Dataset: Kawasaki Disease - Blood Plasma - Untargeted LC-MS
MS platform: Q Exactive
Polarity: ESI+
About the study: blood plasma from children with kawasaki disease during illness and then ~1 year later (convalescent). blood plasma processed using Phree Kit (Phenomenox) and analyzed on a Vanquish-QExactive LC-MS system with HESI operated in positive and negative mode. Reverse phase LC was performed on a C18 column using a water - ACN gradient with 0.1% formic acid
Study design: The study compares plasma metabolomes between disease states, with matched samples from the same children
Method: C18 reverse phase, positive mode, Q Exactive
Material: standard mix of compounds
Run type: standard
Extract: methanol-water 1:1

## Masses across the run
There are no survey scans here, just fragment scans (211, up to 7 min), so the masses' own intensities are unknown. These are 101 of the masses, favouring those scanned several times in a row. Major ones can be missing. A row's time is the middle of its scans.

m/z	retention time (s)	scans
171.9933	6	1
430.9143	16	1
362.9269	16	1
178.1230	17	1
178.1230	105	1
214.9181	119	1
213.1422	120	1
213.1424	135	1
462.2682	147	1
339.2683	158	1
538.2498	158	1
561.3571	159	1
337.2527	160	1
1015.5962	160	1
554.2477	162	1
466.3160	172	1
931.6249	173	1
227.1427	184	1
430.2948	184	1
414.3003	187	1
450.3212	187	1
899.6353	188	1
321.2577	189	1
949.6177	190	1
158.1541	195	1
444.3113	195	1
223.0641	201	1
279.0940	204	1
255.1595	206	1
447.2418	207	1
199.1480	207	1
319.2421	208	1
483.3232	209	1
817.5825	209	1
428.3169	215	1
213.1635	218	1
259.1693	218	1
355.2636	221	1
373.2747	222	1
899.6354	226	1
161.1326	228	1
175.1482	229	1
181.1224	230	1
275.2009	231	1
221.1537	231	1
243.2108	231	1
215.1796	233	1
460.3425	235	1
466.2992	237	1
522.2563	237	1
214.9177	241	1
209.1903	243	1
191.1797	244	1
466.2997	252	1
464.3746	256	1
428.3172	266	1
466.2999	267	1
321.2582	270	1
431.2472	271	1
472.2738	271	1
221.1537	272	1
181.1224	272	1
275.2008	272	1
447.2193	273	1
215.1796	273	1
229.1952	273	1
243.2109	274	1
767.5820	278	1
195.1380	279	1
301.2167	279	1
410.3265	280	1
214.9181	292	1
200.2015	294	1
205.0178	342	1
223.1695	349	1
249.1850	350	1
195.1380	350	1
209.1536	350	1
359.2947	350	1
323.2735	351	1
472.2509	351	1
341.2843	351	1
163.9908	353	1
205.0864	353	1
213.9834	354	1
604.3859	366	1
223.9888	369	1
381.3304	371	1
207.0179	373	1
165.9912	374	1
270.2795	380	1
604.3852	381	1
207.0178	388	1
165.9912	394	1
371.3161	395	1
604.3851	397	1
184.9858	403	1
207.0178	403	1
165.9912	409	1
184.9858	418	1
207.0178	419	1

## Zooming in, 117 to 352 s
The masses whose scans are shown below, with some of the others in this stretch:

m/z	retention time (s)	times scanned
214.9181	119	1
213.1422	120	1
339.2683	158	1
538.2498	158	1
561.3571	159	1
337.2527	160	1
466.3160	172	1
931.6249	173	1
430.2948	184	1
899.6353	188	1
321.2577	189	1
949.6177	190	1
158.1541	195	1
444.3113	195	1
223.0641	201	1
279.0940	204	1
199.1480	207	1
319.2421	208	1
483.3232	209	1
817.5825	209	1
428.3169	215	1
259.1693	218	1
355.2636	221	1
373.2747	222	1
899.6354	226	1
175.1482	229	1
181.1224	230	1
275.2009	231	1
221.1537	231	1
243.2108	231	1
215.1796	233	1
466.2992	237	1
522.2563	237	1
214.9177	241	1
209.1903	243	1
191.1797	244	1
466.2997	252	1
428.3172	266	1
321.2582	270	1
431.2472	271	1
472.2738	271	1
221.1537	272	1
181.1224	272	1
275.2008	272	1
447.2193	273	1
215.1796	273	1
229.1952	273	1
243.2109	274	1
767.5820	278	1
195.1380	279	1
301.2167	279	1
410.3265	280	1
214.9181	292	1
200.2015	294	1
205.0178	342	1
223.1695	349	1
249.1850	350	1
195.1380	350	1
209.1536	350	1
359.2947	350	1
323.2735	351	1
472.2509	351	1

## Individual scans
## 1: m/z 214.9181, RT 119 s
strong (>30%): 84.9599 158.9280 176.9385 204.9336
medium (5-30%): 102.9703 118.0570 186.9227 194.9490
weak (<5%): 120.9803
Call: Reads as inorganic or metal-containing ion. (p = 0.80)

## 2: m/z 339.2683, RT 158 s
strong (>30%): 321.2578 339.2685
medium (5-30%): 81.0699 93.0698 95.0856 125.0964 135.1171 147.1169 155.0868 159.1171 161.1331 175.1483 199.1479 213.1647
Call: Tentative composition C24H35O+. (p = 0.69).
Peak formulas, by exact mass: 81.0699 = C6H9+; 93.0698 = C7H9+; 95.0856 = C7H11+; 125.0964 = C8H13O+; 135.1171 = C10H15+; 147.1169 = C11H15+; 159.1171 = C12H15+; 161.1331 = C12H17+; 175.1483 = C13H19+; 199.1479 = C15H19+; 213.1647 = C16H21+; 321.2578 = C24H33+ (loss of H2O); 339.2685 = C24H35O+ (precursor)

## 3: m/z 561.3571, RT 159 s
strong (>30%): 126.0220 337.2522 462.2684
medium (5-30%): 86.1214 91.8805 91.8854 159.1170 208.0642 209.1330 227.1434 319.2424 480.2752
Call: Likely formula C28H49NO7S ([M+NH4]+, ion C28H53N2O7S+). (p = 0.80).
Candidates for C28H49NO7S [M+NH4]+, with the chance of each: CCOC1CCC2(C)C(C1)CC(O)C1C2CC(O)C2(C)C(C(C)CCC(=O)NCCS(=O)(=O)O)CCC12 (in silico), p=0.07; CCOC1CC2CC(O)CCC2(C)C2CC(O)C3(C)C(C(C)CCC(=O)NCCS(=O)(=O)O)CCC3C12 (in silico), p=0.06; none of these, p=0.87
Peak formulas, by exact mass: 126.0220 = C2H8NO3S+; 159.1170 = C12H15+; 208.0642 = C7H14NO4S+; 227.1434 = C16H19O+; 319.2424 = C16H35N2O2S+; 337.2522 = C16H37N2O3S+; 462.2684 = C26H40NO4S+

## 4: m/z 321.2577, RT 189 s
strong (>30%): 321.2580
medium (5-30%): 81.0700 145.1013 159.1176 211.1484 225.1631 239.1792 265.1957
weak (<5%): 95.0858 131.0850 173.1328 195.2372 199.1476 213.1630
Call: Tentative composition C24H33+. Possibly formed in the source. (p = 0.87).
Peak formulas, by exact mass: 81.0700 = C6H9+; 95.0858 = C7H11+; 131.0850 = C10H11+; 145.1013 = C11H13+; 159.1176 = C12H15+; 173.1328 = C13H17+; 199.1476 = C15H19+; 211.1484 = C16H19+; 213.1630 = C16H21+; 225.1631 = C17H21+ (loss of C7H12); 239.1792 = C18H23+ (loss of C6H10); 265.1957 = C20H25+ (loss of C4H8); 321.2580 = C24H33+ (precursor)

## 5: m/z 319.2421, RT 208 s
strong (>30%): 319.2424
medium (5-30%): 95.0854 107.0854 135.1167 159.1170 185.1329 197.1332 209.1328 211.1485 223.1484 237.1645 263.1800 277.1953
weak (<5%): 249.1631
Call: Tentative composition C24H31+. (p = 0.77).
Peak formulas, by exact mass: 95.0854 = C7H11+; 107.0854 = C8H11+; 135.1167 = C10H15+; 159.1170 = C12H15+; 185.1329 = C14H17+; 197.1332 = C15H17+; 209.1328 = C16H17+; 211.1485 = C16H19+; 223.1484 = C17H19+ (loss of C7H12); 237.1645 = C18H21+ (loss of C6H10); 249.1631 = C19H21+ (loss of C5H10); 263.1800 = C20H23+ (loss of C4H8); 277.1953 = C21H25+ (loss of C3H6); 319.2424 = C24H31+ (precursor)

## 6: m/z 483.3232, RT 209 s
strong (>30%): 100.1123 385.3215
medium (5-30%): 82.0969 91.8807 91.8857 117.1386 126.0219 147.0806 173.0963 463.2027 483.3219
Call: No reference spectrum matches. Formula candidates: C29H43N2O4+ 0.22. By mass alone: 117.1386 C6H17N2+, 100.1123 C6H14N+.

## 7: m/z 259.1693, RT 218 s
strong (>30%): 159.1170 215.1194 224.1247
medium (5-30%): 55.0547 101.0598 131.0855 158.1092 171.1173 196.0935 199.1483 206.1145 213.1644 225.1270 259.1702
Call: The ion is C17H23O2+. Much of the strong signal is not assigned to this ion.

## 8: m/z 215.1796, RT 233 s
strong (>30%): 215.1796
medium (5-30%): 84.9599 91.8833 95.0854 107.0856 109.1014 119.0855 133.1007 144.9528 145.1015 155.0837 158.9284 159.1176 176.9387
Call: The ion is C16H23+. This scan alone may not settle the call. (p = 0.98).
Peak formulas, by exact mass: 95.0854 = C7H11+; 107.0856 = C8H11+; 109.1014 = C8H13+; 119.0855 = C9H11+ (loss of C7H12); 133.1007 = C10H13+ (loss of C6H10); 145.1015 = C11H13+ (loss of C5H10); 159.1176 = C12H15+ (loss of C4H8); 215.1796 = C16H23+ (precursor)

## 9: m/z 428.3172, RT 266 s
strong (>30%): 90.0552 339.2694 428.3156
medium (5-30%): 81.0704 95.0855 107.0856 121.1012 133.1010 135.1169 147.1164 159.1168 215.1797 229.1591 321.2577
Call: The ion is C27H42NO3+. (p = 1.00).
Peak formulas, by exact mass: 81.0704 = C6H9+; 90.0552 = C3H8NO2+; 95.0855 = C7H11+; 107.0856 = C8H11+; 121.1012 = C9H13+; 133.1010 = C10H13+; 135.1169 = C10H15+; 147.1164 = C11H15+; 159.1168 = C12H15+; 215.1797 = C16H23+; 229.1591 = C16H21O+; 321.2577 = C24H33+; 339.2694 = C24H35O+ (loss of C3H7NO2); 428.3156 = C27H42NO3+ (precursor)

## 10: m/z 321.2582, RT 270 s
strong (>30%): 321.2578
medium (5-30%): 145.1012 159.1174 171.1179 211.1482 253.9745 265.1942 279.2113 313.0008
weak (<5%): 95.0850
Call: Tentative composition C24H33+. (p = 0.86).
Peak formulas, by exact mass: 95.0850 = C7H11+; 145.1012 = C11H13+; 159.1174 = C12H15+; 171.1179 = C13H15+; 211.1482 = C16H19+; 265.1942 = C20H25+ (loss of C4H8); 279.2113 = C21H27+ (loss of C3H6); 321.2578 = C24H33+ (precursor)

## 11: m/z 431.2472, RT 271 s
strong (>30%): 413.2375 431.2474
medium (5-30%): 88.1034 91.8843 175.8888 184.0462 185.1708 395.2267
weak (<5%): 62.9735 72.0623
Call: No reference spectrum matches. No confident formula. Losses from the precursor: H2O to 413.2375, 2 H2O to 395.2267.

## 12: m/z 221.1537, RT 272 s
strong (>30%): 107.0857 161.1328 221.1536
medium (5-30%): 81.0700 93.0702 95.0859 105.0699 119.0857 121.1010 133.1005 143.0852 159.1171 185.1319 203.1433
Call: Likely formula C14H20O2 ([M+H]+, ion C14H21O2+). (p = 0.85).
Peak formulas, by exact mass: 81.0700 = C6H9+; 93.0702 = C7H9+; 95.0859 = C7H11+; 105.0699 = C8H9+; 107.0857 = C8H11+; 119.0857 = C9H11+; 121.1010 = C9H13+; 133.1005 = C10H13+ (loss of C4H8O2); 143.0852 = C11H11+; 159.1171 = C12H15+ (loss of C2H6O2); 161.1328 = C12H17+ (loss of C2H4O2); 185.1319 = C14H17+ (loss of 2 H2O); 203.1433 = C14H19O+ (loss of H2O); 221.1536 = C14H21O2+ (precursor)

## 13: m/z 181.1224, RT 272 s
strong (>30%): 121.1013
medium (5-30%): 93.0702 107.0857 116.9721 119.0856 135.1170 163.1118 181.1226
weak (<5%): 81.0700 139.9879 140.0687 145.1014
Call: Likely formula C11H16O2 ([M+H]+, ion C11H17O2+). (p = 0.90).
Peak formulas, by exact mass: 93.0702 = C7H9+ (loss of C4H8O2); 107.0857 = C8H11+ (loss of C3H6O2); 119.0856 = C9H11+ (loss of C2H6O2); 121.1013 = C9H13+ (loss of C2H4O2); 135.1170 = C10H15+ (loss of CH2O2); 145.1014 = C11H13+ (loss of 2 H2O); 163.1118 = C11H15O+ (loss of H2O); 181.1226 = C11H17O2+ (precursor)

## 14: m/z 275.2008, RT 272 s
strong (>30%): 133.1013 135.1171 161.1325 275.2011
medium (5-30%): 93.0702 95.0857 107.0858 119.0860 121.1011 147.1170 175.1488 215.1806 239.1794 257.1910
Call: The ion is C18H27O2+. (p = 1.00).
Peak formulas, by exact mass: 93.0702 = C7H9+; 95.0857 = C7H11+; 107.0858 = C8H11+; 119.0860 = C9H11+; 121.1011 = C9H13+; 133.1013 = C10H13+; 135.1171 = C10H15+; 147.1170 = C11H15+; 161.1325 = C12H17+; 175.1488 = C13H19+; 215.1806 = C16H23+ (loss of C2H4O2); 239.1794 = C18H23+ (loss of 2 H2O); 257.1910 = C18H25O+ (loss of H2O); 275.2011 = C18H27O2+ (precursor)

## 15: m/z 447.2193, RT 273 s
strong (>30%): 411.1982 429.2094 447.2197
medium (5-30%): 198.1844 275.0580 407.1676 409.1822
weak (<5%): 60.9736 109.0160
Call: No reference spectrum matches. Formula candidates: C23H29F2N4O3+ 0.11. Losses from the precursor: H2O to 429.2094, 2 H2O to 411.1982.

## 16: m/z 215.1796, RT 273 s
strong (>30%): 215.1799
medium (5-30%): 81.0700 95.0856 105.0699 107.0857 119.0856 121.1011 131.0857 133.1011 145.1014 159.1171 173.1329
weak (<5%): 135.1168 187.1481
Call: The ion is C16H23+. (p = 1.00).
Peak formulas, by exact mass: 81.0700 = C6H9+; 95.0856 = C7H11+; 105.0699 = C8H9+; 107.0857 = C8H11+; 119.0856 = C9H11+ (loss of C7H12); 121.1011 = C9H13+ (loss of C7H10); 131.0857 = C10H11+ (loss of C6H12); 133.1011 = C10H13+ (loss of C6H10); 135.1168 = C10H15+ (loss of C6H8); 145.1014 = C11H13+ (loss of C5H10); 159.1171 = C12H15+ (loss of C4H8); 173.1329 = C13H17+ (loss of C3H6); 187.1481 = C14H19+ (loss of C2H4); 215.1799 = C16H23+ (precursor)

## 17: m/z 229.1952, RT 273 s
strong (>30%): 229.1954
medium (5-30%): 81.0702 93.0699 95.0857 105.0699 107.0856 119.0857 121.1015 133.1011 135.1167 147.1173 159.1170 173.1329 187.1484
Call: The ion is C17H25+. (p = 0.99).
Peak formulas, by exact mass: 81.0702 = C6H9+; 93.0699 = C7H9+; 95.0857 = C7H11+; 105.0699 = C8H9+; 107.0856 = C8H11+; 119.0857 = C9H11+; 121.1015 = C9H13+; 133.1011 = C10H13+ (loss of C7H12); 135.1167 = C10H15+ (loss of C7H10); 147.1173 = C11H15+ (loss of C6H10); 159.1170 = C12H15+ (loss of C5H10); 173.1329 = C13H17+ (loss of C4H8); 187.1484 = C14H19+ (loss of C3H6); 229.1954 = C17H25+ (precursor)

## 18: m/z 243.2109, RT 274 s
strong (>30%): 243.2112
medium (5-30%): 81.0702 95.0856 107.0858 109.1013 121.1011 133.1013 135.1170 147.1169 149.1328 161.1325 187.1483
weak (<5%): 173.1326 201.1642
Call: The ion is C18H27+. (p = 1.00).
Peak formulas, by exact mass: 81.0702 = C6H9+; 95.0856 = C7H11+; 107.0858 = C8H11+; 109.1013 = C8H13+; 121.1011 = C9H13+; 133.1013 = C10H13+; 135.1170 = C10H15+; 147.1169 = C11H15+ (loss of C7H12); 149.1328 = C11H17+ (loss of C7H10); 161.1325 = C12H17+ (loss of C6H10); 173.1326 = C13H17+ (loss of C5H10); 187.1483 = C14H19+ (loss of C4H8); 201.1642 = C15H21+ (loss of C3H6); 243.2112 = C18H27+ (precursor)

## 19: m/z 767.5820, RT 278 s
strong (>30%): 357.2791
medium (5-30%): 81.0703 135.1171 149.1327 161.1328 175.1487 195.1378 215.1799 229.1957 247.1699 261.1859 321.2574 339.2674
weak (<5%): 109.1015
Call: Tentatively CC(CCC(=O)OC1CCC2(C)C(CCC3C2CC(O)C2(C)C(C(C)CCC(=O)O)CCC32)C1)C1CCC2C3CCC4CC(O)CCC4(C)C3CC(O)C12C or a related isomer (C48H78O7, [M+H]+). (p = 0.51).
Peak formulas, by exact mass: 81.0703 = C6H9+; 109.1015 = C8H13+; 135.1171 = C10H15+; 149.1327 = C11H17+; 161.1328 = C12H17+; 175.1487 = C13H19+; 195.1378 = C12H19O2+; 215.1799 = C16H23+; 229.1957 = C17H25+; 247.1699 = C16H23O2+; 261.1859 = C17H25O2+; 321.2574 = C24H33+; 339.2674 = C24H35O+; 357.2791 = C24H37O2+

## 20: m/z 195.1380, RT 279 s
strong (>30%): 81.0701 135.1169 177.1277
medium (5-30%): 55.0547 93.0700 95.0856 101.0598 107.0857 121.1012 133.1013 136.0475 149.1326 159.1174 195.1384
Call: Likely formula C12H18O2 ([M+H]+, ion C12H19O2+). (p = 0.93).
Peak formulas, by exact mass: 55.0547 = C4H7+; 81.0701 = C6H9+; 93.0700 = C7H9+; 95.0856 = C7H11+; 101.0598 = C5H9O2+ (loss of C7H10); 107.0857 = C8H11+ (loss of C4H8O2); 121.1012 = C9H13+ (loss of C3H6O2); 133.1013 = C10H13+ (loss of C2H6O2); 135.1169 = C10H15+ (loss of C2H4O2); 149.1326 = C11H17+ (loss of CH2O2); 159.1174 = C12H15+ (loss of 2 H2O); 177.1277 = C12H17O+ (loss of H2O); 195.1384 = C12H19O2+ (precursor)

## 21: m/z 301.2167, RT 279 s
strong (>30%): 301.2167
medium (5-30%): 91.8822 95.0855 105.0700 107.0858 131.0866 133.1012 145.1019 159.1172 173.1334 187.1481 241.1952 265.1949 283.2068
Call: The ion is C20H29O2+. (p = 1.00).
Peak formulas, by exact mass: 95.0855 = C7H11+; 105.0700 = C8H9+; 107.0858 = C8H11+; 131.0866 = C10H11+; 133.1012 = C10H13+; 145.1019 = C11H13+; 159.1172 = C12H15+; 173.1334 = C13H17+; 187.1481 = C14H19+; 241.1952 = C18H25+ (loss of C2H4O2); 265.1949 = C20H25+ (loss of 2 H2O); 283.2068 = C20H27O+ (loss of H2O); 301.2167 = C20H29O2+ (precursor)

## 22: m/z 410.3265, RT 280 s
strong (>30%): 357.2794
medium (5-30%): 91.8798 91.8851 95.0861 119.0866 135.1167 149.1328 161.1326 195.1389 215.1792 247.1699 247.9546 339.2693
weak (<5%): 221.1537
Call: Likely formula C24H40O4 ([M+NH4]+, ion C24H44NO4+). (p = 0.81). Likely class: Steroids and steroid derivatives.
Peak formulas, by exact mass: 95.0861 = C7H11+; 119.0866 = C9H11+; 135.1167 = C10H15+; 149.1328 = C11H17+; 161.1326 = C12H17+; 195.1389 = C12H19O2+; 215.1792 = C16H23+; 221.1537 = C14H21O2+; 339.2693 = C24H35O+; 357.2794 = C24H37O2+ (loss of 2 H2O + NH3)

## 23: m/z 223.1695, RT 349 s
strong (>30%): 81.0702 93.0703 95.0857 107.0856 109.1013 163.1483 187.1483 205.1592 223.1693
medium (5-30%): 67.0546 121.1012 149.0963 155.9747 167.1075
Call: The ion is C14H23O2+. (p = 1.00).
Peak formulas, by exact mass: 67.0546 = C5H7+; 81.0702 = C6H9+; 93.0703 = C7H9+; 95.0857 = C7H11+; 107.0856 = C8H11+; 109.1013 = C8H13+; 121.1012 = C9H13+; 149.0963 = C10H13O+ (loss of C4H10O); 163.1483 = C12H19+ (loss of C2H4O2); 167.1075 = C10H15O2+ (loss of C4H8); 187.1483 = C14H19+ (loss of 2 H2O); 205.1592 = C14H21O+ (loss of H2O); 223.1693 = C14H23O2+ (precursor)

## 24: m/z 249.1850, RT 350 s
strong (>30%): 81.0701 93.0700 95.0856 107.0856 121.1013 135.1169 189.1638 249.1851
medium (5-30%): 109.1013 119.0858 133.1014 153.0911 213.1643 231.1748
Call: The ion is C16H25O2+. (p = 1.00).
Peak formulas, by exact mass: 81.0701 = C6H9+; 93.0700 = C7H9+; 95.0856 = C7H11+; 107.0856 = C8H11+; 109.1013 = C8H13+; 119.0858 = C9H11+; 121.1013 = C9H13+; 133.1014 = C10H13+; 135.1169 = C10H15+; 153.0911 = C9H13O2+ (loss of C7H12); 189.1638 = C14H21+ (loss of C2H4O2); 213.1643 = C16H21+ (loss of 2 H2O); 231.1748 = C16H23O+ (loss of H2O); 249.1851 = C16H25O2+ (precursor)

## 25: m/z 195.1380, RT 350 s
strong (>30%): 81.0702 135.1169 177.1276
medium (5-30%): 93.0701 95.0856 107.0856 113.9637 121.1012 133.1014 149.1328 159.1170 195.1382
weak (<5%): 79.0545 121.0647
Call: The ion is C12H19O2+. (p = 1.00). Likely class: Lactones.
Peak formulas, by exact mass: 81.0702 = C6H9+; 93.0701 = C7H9+; 95.0856 = C7H11+; 107.0856 = C8H11+ (loss of C4H8O2); 121.1012 = C9H13+ (loss of C3H6O2); 133.1014 = C10H13+ (loss of C2H6O2); 135.1169 = C10H15+ (loss of C2H4O2); 149.1328 = C11H17+ (loss of CH2O2); 159.1170 = C12H15+ (loss of 2 H2O); 177.1276 = C12H17O+ (loss of H2O); 195.1382 = C12H19O2+ (precursor)

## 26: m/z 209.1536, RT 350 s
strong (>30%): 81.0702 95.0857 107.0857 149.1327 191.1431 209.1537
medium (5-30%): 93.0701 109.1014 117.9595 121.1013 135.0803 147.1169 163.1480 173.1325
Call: The ion is C13H21O2+. (p = 1.00).
Peak formulas, by exact mass: 81.0702 = C6H9+; 93.0701 = C7H9+; 95.0857 = C7H11+; 107.0857 = C8H11+; 109.1014 = C8H13+; 121.1013 = C9H13+ (loss of C4H8O2); 135.0803 = C9H11O+ (loss of C4H10O); 147.1169 = C11H15+ (loss of C2H6O2); 149.1327 = C11H17+ (loss of C2H4O2); 163.1480 = C12H19+ (loss of CH2O2); 173.1325 = C13H17+ (loss of 2 H2O); 191.1431 = C13H19O+ (loss of H2O); 209.1537 = C13H21O2+ (precursor)

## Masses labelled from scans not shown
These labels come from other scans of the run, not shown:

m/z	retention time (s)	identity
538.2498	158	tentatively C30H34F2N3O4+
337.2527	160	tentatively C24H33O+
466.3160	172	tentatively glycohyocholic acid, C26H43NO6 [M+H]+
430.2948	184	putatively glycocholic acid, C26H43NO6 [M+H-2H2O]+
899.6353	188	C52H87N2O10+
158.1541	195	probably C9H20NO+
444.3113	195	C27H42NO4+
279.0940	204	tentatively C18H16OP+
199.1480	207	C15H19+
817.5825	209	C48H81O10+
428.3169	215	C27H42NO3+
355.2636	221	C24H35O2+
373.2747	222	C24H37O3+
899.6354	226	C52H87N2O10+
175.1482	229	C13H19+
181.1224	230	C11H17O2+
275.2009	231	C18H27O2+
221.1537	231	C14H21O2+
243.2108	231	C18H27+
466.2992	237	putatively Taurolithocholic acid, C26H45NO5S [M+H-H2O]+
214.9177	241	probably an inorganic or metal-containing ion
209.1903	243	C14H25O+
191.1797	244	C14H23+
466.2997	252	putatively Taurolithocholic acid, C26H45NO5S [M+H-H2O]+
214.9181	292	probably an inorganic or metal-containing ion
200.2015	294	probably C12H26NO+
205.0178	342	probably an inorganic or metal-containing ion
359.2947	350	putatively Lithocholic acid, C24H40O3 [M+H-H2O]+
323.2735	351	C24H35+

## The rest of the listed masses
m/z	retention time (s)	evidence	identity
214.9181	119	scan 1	probably an inorganic or metal-containing ion
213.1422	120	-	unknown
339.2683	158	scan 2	tentatively C24H35O+
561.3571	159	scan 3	probably C28H49NO7S [M+NH4]+
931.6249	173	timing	probably [2M+H]+ of the molecule that gives 466.3160 (tentatively glycohyocholic acid)
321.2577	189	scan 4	tentatively C24H33+
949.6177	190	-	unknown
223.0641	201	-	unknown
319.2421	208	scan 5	tentatively C24H31+
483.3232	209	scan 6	unknown
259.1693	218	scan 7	probably C17H23O2+ (the spectrum may be mixed)
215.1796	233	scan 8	probably C16H23+
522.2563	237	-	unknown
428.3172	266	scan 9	C27H42NO3+
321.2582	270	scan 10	tentatively C24H33+
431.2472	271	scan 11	unknown
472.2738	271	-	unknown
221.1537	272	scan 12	probably C14H20O2 [M+H]+
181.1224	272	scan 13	probably C11H16O2 [M+H]+
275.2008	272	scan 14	C18H27O2+
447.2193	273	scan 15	unknown
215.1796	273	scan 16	C16H23+
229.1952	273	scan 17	C17H25+
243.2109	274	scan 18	C18H27+
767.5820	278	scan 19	tentatively CC(CCC(=O)OC1CCC2(C)C(CCC3C2CC(O)C2(C)C(C(C)CCC(=O)O)CCC32)C1)C1CCC2C3CCC4CC(O)CCC4(C)C3CC(O)C12C or an isomer, C48H78O7 [M+H]+
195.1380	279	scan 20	probably C12H18O2 [M+H]+
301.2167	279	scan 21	C20H29O2+
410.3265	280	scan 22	probably C24H40O4 [M+NH4]+
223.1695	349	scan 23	C14H23O2+
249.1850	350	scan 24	C16H25O2+
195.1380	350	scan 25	C12H19O2+
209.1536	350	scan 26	C13H21O2+
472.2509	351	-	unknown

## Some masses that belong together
- At 172 s, 2 masses probably come from one molecule, tentatively glycohyocholic acid (C26H43NO6): 466.3160 [M+H]+ and 931.6249 [2M+H]+.